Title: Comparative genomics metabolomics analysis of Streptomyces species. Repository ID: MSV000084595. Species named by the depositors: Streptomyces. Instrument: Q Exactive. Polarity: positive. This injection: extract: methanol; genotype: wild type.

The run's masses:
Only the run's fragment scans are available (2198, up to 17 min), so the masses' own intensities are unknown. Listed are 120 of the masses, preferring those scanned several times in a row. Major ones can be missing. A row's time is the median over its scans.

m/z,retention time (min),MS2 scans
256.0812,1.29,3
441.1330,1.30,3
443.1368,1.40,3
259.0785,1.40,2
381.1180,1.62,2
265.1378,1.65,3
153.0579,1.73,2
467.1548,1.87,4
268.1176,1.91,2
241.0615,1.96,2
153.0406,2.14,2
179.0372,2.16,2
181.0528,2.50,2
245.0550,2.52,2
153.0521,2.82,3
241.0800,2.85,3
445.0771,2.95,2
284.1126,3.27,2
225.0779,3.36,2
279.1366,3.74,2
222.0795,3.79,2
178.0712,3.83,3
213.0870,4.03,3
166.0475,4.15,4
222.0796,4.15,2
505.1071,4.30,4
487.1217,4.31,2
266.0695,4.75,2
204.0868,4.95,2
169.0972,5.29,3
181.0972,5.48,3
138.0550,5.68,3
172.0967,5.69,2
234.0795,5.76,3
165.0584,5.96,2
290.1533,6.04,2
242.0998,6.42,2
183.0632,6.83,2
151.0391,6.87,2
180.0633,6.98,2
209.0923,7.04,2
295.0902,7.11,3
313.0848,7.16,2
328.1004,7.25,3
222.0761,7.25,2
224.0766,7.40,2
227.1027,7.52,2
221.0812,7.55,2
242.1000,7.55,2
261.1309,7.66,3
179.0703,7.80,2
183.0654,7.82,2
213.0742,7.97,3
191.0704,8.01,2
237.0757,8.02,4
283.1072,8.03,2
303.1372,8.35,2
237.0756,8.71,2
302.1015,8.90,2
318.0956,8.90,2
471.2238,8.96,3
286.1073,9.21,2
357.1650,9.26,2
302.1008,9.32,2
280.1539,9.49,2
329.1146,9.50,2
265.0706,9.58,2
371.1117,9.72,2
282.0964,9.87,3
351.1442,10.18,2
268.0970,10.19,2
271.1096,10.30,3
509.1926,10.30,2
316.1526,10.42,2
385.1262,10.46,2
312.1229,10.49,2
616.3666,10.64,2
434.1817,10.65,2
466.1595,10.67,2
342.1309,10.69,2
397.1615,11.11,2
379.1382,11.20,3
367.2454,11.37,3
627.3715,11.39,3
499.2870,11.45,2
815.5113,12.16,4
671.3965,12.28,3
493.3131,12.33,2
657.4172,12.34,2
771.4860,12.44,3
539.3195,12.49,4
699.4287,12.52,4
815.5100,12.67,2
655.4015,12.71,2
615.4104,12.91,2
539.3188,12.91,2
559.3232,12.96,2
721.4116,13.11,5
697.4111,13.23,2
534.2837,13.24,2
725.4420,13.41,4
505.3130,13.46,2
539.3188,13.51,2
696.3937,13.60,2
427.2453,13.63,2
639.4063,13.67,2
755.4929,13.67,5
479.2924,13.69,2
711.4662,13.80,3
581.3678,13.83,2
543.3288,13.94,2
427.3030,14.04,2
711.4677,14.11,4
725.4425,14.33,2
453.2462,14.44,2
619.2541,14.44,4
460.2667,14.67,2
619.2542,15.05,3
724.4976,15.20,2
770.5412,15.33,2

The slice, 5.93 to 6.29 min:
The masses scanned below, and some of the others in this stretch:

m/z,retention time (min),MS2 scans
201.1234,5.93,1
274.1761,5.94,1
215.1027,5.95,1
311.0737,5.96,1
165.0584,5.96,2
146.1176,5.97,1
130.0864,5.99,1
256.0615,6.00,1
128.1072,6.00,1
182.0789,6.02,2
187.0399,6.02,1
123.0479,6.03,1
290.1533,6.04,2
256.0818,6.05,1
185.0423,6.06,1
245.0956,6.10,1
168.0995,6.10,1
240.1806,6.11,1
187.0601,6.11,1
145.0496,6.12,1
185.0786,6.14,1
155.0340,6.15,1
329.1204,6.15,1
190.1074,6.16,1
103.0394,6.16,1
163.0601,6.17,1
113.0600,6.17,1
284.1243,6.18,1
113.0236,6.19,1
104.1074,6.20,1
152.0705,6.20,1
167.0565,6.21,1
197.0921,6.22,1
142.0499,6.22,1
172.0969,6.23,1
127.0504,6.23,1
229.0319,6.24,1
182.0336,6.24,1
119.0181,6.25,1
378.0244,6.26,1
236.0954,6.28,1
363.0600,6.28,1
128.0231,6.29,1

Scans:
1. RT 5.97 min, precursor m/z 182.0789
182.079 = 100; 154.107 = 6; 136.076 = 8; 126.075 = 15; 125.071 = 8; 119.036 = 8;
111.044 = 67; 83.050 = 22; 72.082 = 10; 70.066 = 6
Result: C7H13NNaO3+; most likely C7H13NO3 as [M+Na]+. No structure assigned. Another ion of the same compound would help confirm this. Estimated probability 0.80.
Annotated peaks: 70.066: C4H8N+ loss of C3H5NaO3; 72.082: C4H10N+ loss of C3H3NaO3; 83.050: C5H7O+ loss of C2H6NNaO2; 111.044: C6H7O2+; 182.079: C7H13NNaO3+ (precursor)

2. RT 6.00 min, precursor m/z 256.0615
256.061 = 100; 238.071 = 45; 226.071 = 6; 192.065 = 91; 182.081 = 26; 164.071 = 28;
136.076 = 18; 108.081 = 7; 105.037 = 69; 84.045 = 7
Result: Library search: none. No confident formula. Fragments with one fitting formula: 84.045 C4H6NO+.

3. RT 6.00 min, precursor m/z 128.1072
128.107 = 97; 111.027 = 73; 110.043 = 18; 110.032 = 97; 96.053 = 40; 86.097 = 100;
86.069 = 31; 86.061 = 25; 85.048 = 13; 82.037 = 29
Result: C7H14NO+; most likely C7H13NO as [M+H]+. No structure assigned.

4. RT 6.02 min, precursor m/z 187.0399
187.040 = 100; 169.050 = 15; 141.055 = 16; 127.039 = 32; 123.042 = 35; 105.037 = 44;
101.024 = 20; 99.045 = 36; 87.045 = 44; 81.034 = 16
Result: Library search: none. No confident formula. Fragments with one fitting formula: 81.034 C5H5O+.

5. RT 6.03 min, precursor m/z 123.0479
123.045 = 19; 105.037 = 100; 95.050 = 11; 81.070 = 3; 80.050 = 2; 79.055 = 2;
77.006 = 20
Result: Tentatively Thiodiglycol, OCCSCCO or a related isomer (C4H10O2S, [M+H]+). Estimated probability 0.53. Class: Sulfenyl compounds.
Structure candidates for C4H10O2S [M+H]+, most likely first: 0.48 Thiodiglycol, OCCSCCO; 0.52 not listed
Annotated peaks: 77.006: C2H5OS+ loss of C2H6O; 105.037: C4H9OS+ loss of H2O

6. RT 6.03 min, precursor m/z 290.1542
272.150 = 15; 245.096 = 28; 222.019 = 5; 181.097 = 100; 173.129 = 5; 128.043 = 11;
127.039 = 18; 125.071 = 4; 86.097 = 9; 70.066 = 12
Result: Best ion formula, uncertain: C12H24N3O3S+. Estimated probability 0.62.
Annotated peaks: 70.066: C4H8N+; 86.097: C5H12N+; 125.071: C6H9N2O+ loss of C6H15NO2S; 127.039: C6H7O3+ loss of C6H17N3S; 173.129: C8H17N2O2+ loss of C4H7NOS; 181.097: C9H13N2O2+; 245.096: C10H17N2O3S+ loss of C2H7N

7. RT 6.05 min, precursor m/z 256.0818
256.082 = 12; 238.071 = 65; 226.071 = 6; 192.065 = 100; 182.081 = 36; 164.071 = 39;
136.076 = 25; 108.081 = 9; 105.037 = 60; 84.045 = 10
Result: The ion is C11H14NO6+. Estimated probability 0.99. Class: Carboxylic acids and derivatives.
Annotated peaks: 84.045: C4H6NO+ loss of C7H8O5; 108.081: C7H10N+ loss of C4H4O6; 136.076: C8H10NO+ loss of C3H4O5; 164.071: C9H10NO2+ loss of C2H4O4; 182.081: C9H12NO3+ loss of C2H2O3; 226.071: C10H12NO5+ loss of CH2O; 238.071: C11H12NO5+ loss of H2O; 256.082: C11H14NO6+ (precursor)

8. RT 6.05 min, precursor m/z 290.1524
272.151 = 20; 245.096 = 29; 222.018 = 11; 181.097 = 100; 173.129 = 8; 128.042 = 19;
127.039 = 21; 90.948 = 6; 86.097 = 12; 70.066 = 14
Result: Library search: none. No confident formula. Precursor loses C2H7N to 245.096. Fragments with one fitting formula: 173.129 C8H17N2O2+, 127.039 C6H7O3+, 86.097 C5H12N+, 70.066 C4H8N+.

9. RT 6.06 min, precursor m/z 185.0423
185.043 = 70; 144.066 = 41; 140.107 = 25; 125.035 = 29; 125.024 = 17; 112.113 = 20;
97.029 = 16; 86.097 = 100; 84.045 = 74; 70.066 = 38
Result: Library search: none. No confident formula. Fragments with one fitting formula: 125.035 C5H5N2O2+.

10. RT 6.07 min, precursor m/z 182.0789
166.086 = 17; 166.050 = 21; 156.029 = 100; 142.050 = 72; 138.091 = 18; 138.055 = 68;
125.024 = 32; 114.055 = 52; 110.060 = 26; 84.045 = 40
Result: The ion is C7H13NNaO3+. Another ion of the same compound would help confirm this.

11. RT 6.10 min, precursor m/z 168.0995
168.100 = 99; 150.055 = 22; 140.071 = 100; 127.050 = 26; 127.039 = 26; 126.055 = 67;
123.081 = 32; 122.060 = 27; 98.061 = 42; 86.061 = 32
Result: The ion is C7H15NNaO2+. Another ion of the same compound would help confirm this. Some main peaks are unassigned, so the spectrum may be mixed.

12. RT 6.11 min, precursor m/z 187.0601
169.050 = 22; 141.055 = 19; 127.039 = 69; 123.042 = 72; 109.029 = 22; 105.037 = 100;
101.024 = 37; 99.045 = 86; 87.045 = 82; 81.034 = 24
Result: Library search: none. No confident formula. Precursor loses H2O to 169.050, CH2O2 to 141.055, C2H4O2 to 127.039. Fragments with one fitting formula: 141.055 C7H9O3+, 127.039 C6H7O3+, 109.029 C6H5O2+, 101.024 C4H5O3+, 99.045 C5H7O2+, 87.045 C4H7O2+, 81.034 C5H5O+.

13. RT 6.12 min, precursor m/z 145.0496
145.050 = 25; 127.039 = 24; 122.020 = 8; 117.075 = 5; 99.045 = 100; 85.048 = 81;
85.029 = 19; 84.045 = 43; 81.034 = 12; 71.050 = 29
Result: The ion is C6H9O4+. Estimated probability 1.00.
Annotated peaks: 71.050: C4H7O+ loss of C2H2O3; 81.034: C5H5O+ loss of CH2O2 + H2O; 85.029: C4H5O2+ loss of C2H4O2; 99.045: C5H7O2+ loss of CH2O2; 127.039: C6H7O3+ loss of H2O; 145.050: C6H9O4+ (precursor)

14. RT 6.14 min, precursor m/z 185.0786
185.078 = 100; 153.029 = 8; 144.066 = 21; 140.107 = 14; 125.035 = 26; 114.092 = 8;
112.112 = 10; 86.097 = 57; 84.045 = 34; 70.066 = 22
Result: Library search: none. No confident formula. Fragments with one fitting formula: 144.066 C6H10NO3+, 125.035 C5H5N2O2+.

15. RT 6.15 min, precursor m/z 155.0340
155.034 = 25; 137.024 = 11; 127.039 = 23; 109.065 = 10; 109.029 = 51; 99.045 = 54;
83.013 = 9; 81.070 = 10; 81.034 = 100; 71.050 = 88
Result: patulin, C7H6O4, [M+H]+, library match (level 2). SMILES O=C1C=C2C(=CCOC2O)O1. Compound class: Pyrans.
Annotated peaks: 71.050: C4H7O+ loss of C3O3; 81.034: C5H5O+ loss of C2H2O3; 83.013: C4H3O2+ loss of C3H4O2; 99.045: C5H7O2+ loss of C2O2; 109.029: C6H5O2+ loss of CH2O2; 127.039: C6H7O3+ loss of CO; 137.024: C7H5O3+ loss of H2O; 155.034: C7H7O4+ (precursor)

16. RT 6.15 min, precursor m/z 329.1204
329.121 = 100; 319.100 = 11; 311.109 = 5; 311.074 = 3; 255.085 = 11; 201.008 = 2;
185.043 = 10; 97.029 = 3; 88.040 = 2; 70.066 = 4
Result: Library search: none. No confident formula. Fragments with one fitting formula: 97.029 C5H5O2+, 88.040 C3H6NO2+, 70.066 C4H8N+.

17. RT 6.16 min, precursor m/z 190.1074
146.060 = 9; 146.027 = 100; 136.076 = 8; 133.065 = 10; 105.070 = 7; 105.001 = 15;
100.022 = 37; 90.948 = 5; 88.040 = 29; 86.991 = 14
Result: The ion is C8H16NO4+. Some main peaks are unassigned, so the spectrum may be mixed.

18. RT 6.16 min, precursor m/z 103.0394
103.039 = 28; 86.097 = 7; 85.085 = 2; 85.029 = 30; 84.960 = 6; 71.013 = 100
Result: C4H7O3+; most likely C4H6O3 as [M+H]+. No structure assigned. Estimated probability 0.90.
Annotated peaks: 71.013: C3H3O2+ loss of CH4O; 85.029: C4H5O2+ loss of H2O; 103.039: C4H7O3+ (precursor)

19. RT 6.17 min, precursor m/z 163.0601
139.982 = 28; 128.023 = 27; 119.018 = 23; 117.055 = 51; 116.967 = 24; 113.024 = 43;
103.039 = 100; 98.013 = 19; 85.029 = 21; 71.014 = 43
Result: The ion is C6H11O5+. Estimated probability 1.00.
Annotated peaks: 71.014: C3H3O2+ loss of C3H8O3; 85.029: C4H5O2+ loss of C2H6O3; 103.039: C4H7O3+ loss of C2H4O2; 113.024: C5H5O3+; 117.055: C5H9O3+ loss of CH2O2

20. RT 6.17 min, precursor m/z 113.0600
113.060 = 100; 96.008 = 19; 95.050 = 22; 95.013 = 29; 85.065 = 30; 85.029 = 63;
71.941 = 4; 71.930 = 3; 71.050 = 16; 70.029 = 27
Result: The ion is C6H9O2+. A better scan would help confirm this. Estimated probability 0.95.
Annotated peaks: 71.050: C4H7O+ loss of C2H2O; 85.029: C4H5O2+ loss of C2H4; 85.065: C5H9O+ loss of CO; 95.050: C6H7O+ loss of H2O; 113.060: C6H9O2+ (precursor)

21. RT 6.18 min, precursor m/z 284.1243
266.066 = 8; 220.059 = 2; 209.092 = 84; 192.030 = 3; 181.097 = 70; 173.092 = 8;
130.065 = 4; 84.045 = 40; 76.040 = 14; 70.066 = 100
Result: C12H18N3O5+; most likely C12H17N3O5 as [M+H]+. No structure assigned. Estimated probability 0.90.
Structure candidates for C12H17N3O5 [M+H]+, most likely first: 0.16 O=C(O)CNC(=O)C1CCCN1C(=O)C1CCC(=O)N1 (in silico); 0.06 O=C1CCC(C(=O)NCC(=O)N2CCCC2C(=O)O)N1; 0.78 not listed
Annotated peaks: 70.066: C4H8N+; 76.040: C2H6NO2+; 84.045: C4H6NO+; 130.065: C9H8N+ loss of C3H10N2O5; 173.092: C7H13N2O3+ loss of C5H5NO2; 181.097: C9H13N2O2+ loss of C3H5NO3; 209.092: C10H13N2O3+ loss of C2H5NO2

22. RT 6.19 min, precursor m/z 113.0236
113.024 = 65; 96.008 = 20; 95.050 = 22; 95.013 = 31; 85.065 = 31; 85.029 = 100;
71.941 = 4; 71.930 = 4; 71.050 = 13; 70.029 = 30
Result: Best ion formula, uncertain: C5H5O3+. Estimated probability 0.53.
Annotated peaks: 85.029: C4H5O2+ loss of CO; 95.013: C5H3O2+ loss of H2O; 113.024: C5H5O3+ (precursor)

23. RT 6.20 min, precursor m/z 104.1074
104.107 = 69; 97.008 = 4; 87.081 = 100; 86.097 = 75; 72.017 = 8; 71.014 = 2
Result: The ion is C5H14NO+. Estimated probability 0.99. Class: Organooxygen compounds.
Annotated peaks: 86.097: C5H12N+ loss of H2O; 87.081: C5H11O+ loss of NH3; 104.107: C5H14NO+ (precursor)

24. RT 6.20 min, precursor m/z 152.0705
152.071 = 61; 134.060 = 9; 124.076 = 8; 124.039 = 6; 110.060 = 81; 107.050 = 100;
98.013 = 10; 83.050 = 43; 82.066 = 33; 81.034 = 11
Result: The ion is C8H10NO2+. Estimated probability 1.00.
Annotated peaks: 81.034: C5H5O+ loss of C3H5NO; 82.066: C5H8N+ loss of C3H2O2; 83.050: C5H7O+ loss of C3H3NO; 107.050: C7H7O+ loss of CH3NO; 110.060: C6H8NO+ loss of C2H2O; 124.039: C6H6NO2+ loss of C2H4; 124.076: C7H10NO+ loss of CO; 134.060: C8H8NO+ loss of H2O; 152.071: C8H10NO2+ (precursor)

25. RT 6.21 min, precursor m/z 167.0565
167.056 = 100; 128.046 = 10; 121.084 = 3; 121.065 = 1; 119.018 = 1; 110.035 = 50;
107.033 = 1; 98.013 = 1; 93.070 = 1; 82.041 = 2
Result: Tentatively 1-Methylxanthine, Cn1c(=O)[nH]c2nc[nH]c2c1=O (C6H6N4O2, [M+H]+). Estimated probability 0.69. Class: Imidazopyrimidines.
Structure candidates for C6H6N4O2 [M+H]+, most likely first: 0.69 1-Methylxanthine, Cn1c(=O)[nH]c2nc[nH]c2c1=O; 0.31 not listed
Annotated peaks: 110.035: C4H4N3O+ loss of C2H3NO; 128.046: C4H6N3O2+ loss of C2HN; 167.056: C6H7N4O2+ (precursor)

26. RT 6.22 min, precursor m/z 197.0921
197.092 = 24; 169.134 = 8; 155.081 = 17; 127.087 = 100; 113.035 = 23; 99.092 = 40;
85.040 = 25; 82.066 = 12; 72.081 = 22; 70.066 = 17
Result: The ion is C9H13N2O3+. Estimated probability 1.00.
Annotated peaks: 70.066: C4H8N+ loss of C5H5NO3; 72.081: C4H10N+ loss of C5H3NO3; 82.066: C5H8N+ loss of C4H5NO3; 85.040: C3H5N2O+ loss of C6H8O2; 99.092: C5H11N2+ loss of C4H2O3; 113.035: C4H5N2O2+ loss of C5H8O; 127.087: C6H11N2O+ loss of C3H2O2; 155.081: C7H11N2O2+ loss of C2H2O; 197.092: C9H13N2O3+ (precursor)

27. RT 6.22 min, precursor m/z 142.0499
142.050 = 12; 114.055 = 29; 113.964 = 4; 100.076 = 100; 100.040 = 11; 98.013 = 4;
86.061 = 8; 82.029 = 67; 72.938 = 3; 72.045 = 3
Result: The ion is C6H8NO3+. Estimated probability 0.99.
Annotated peaks: 82.029: C4H4NO+ loss of C2H4O2; 86.061: C4H8NO+ loss of C2O2; 100.040: C4H6NO2+ loss of C2H2O; 114.055: C5H8NO2+ loss of CO; 142.050: C6H8NO3+ (precursor)

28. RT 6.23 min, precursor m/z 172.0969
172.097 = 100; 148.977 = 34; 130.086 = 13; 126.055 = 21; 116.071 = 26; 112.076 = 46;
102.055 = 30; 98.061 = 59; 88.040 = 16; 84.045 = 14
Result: The ion is C8H14NO3+. Estimated probability 1.00.
Annotated peaks: 84.045: C4H6NO+ loss of C4H8O2; 88.040: C3H6NO2+ loss of C5H8O; 98.061: C5H8NO+ loss of C3H6O2; 102.055: C4H8NO2+ loss of C4H6O; 112.076: C6H10NO+ loss of C2H4O2; 116.071: C5H10NO2+ loss of C3H4O; 126.055: C6H8NO2+ loss of C2H6O; 130.086: C6H12NO2+ loss of C2H2O; 172.097: C8H14NO3+ (precursor)

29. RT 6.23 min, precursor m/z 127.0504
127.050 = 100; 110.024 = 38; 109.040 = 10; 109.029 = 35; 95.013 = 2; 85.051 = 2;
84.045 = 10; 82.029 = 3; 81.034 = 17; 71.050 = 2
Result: Tentatively Thymine, Cc1cnc(O)nc1O (C5H6N2O2, [M+H]+). Estimated probability 0.50. Class: Diazines.
Structure candidates for C5H6N2O2 [M+H]+, most likely first: 0.50 Thymine, Cc1cnc(O)nc1O; 0.50 not listed
Annotated peaks: 71.050: C4H7O+ loss of CN2O; 82.029: C4H4NO+ loss of CH3NO; 84.045: C4H6NO+ loss of HNCO; 109.040: C5H5N2O+ loss of H2O; 110.024: C5H4NO2+ loss of NH3; 127.050: C5H7N2O2+ (precursor)

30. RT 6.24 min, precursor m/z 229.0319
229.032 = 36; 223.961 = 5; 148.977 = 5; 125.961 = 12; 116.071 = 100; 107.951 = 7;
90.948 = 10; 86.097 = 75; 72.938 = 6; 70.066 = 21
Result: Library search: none. No confident formula.

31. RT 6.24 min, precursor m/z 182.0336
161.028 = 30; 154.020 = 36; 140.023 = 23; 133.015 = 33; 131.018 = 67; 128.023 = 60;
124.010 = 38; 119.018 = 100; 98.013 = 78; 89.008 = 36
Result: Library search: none. No confident formula. Precursor loses C2H2O to 140.023.

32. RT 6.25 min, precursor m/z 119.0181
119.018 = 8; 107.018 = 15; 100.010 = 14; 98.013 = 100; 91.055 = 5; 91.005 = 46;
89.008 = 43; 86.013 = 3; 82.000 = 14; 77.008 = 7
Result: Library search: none. No confident formula. Precursor loses CH2O to 89.008.

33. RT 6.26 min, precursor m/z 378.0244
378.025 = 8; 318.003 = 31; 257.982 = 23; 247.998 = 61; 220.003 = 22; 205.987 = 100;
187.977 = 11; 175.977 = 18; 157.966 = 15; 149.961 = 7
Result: Likely inorganic or metal-containing ion. Estimated probability 0.80.

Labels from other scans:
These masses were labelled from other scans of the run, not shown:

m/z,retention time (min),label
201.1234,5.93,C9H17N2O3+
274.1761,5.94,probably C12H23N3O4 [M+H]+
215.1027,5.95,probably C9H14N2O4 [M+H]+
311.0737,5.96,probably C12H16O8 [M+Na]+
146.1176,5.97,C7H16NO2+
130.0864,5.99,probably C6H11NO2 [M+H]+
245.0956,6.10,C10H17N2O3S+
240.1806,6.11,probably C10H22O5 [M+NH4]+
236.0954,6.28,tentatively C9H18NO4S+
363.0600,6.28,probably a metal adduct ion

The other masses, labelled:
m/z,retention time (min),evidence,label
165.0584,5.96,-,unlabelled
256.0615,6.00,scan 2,unlabelled
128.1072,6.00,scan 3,probably C7H13NO [M+H]+
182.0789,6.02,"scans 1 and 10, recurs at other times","probably C7H13NO3 [M+Na]+ (perhaps background, or a peak's tail)"
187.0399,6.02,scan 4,unlabelled
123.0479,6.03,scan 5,"tentatively Thiodiglycol or an isomer, C4H10O2S [M+H]+, usually a lab contaminant"
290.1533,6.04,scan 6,tentatively C12H24N3O3S+
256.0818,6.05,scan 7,C11H14NO6+
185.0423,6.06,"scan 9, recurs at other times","unlabelled (perhaps background, or a peak's tail)"
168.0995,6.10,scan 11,probably C7H15NNaO2+ (the spectrum may be mixed)
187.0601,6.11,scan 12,unlabelled
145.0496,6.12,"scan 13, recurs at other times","C6H9O4+ (perhaps background, or a peak's tail)"
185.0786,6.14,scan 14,unlabelled
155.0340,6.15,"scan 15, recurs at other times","putatively patulin, C7H6O4 [M+H]+ (perhaps background, or a peak's tail)"
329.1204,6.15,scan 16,unlabelled
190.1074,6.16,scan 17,probably C8H16NO4+ (the spectrum may be mixed)
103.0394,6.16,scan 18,probably C4H6O3 [M+H]+
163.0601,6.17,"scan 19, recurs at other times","C6H11O5+ (perhaps background, or a peak's tail)"
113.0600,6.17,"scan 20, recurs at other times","probably C6H9O2+ (perhaps background, or a peak's tail)"
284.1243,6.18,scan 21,probably C12H17N3O5 [M+H]+
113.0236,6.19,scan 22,tentatively C5H5O3+
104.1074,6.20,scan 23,C5H14NO+
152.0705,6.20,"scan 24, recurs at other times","C8H10NO2+ (perhaps background, or a peak's tail)"
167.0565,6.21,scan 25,"tentatively 1-Methylxanthine, C6H6N4O2 [M+H]+"
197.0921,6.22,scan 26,C9H13N2O3+
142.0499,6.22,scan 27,C6H8NO3+
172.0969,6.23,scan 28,C8H14NO3+
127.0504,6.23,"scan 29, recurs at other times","tentatively Thymine, C5H6N2O2 [M+H]+ (perhaps background, or a peak's tail)"
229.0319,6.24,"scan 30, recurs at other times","unlabelled (perhaps background, or a peak's tail)"
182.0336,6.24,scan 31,unlabelled
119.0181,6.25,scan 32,unlabelled
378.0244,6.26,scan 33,probably an inorganic or metal-containing ion
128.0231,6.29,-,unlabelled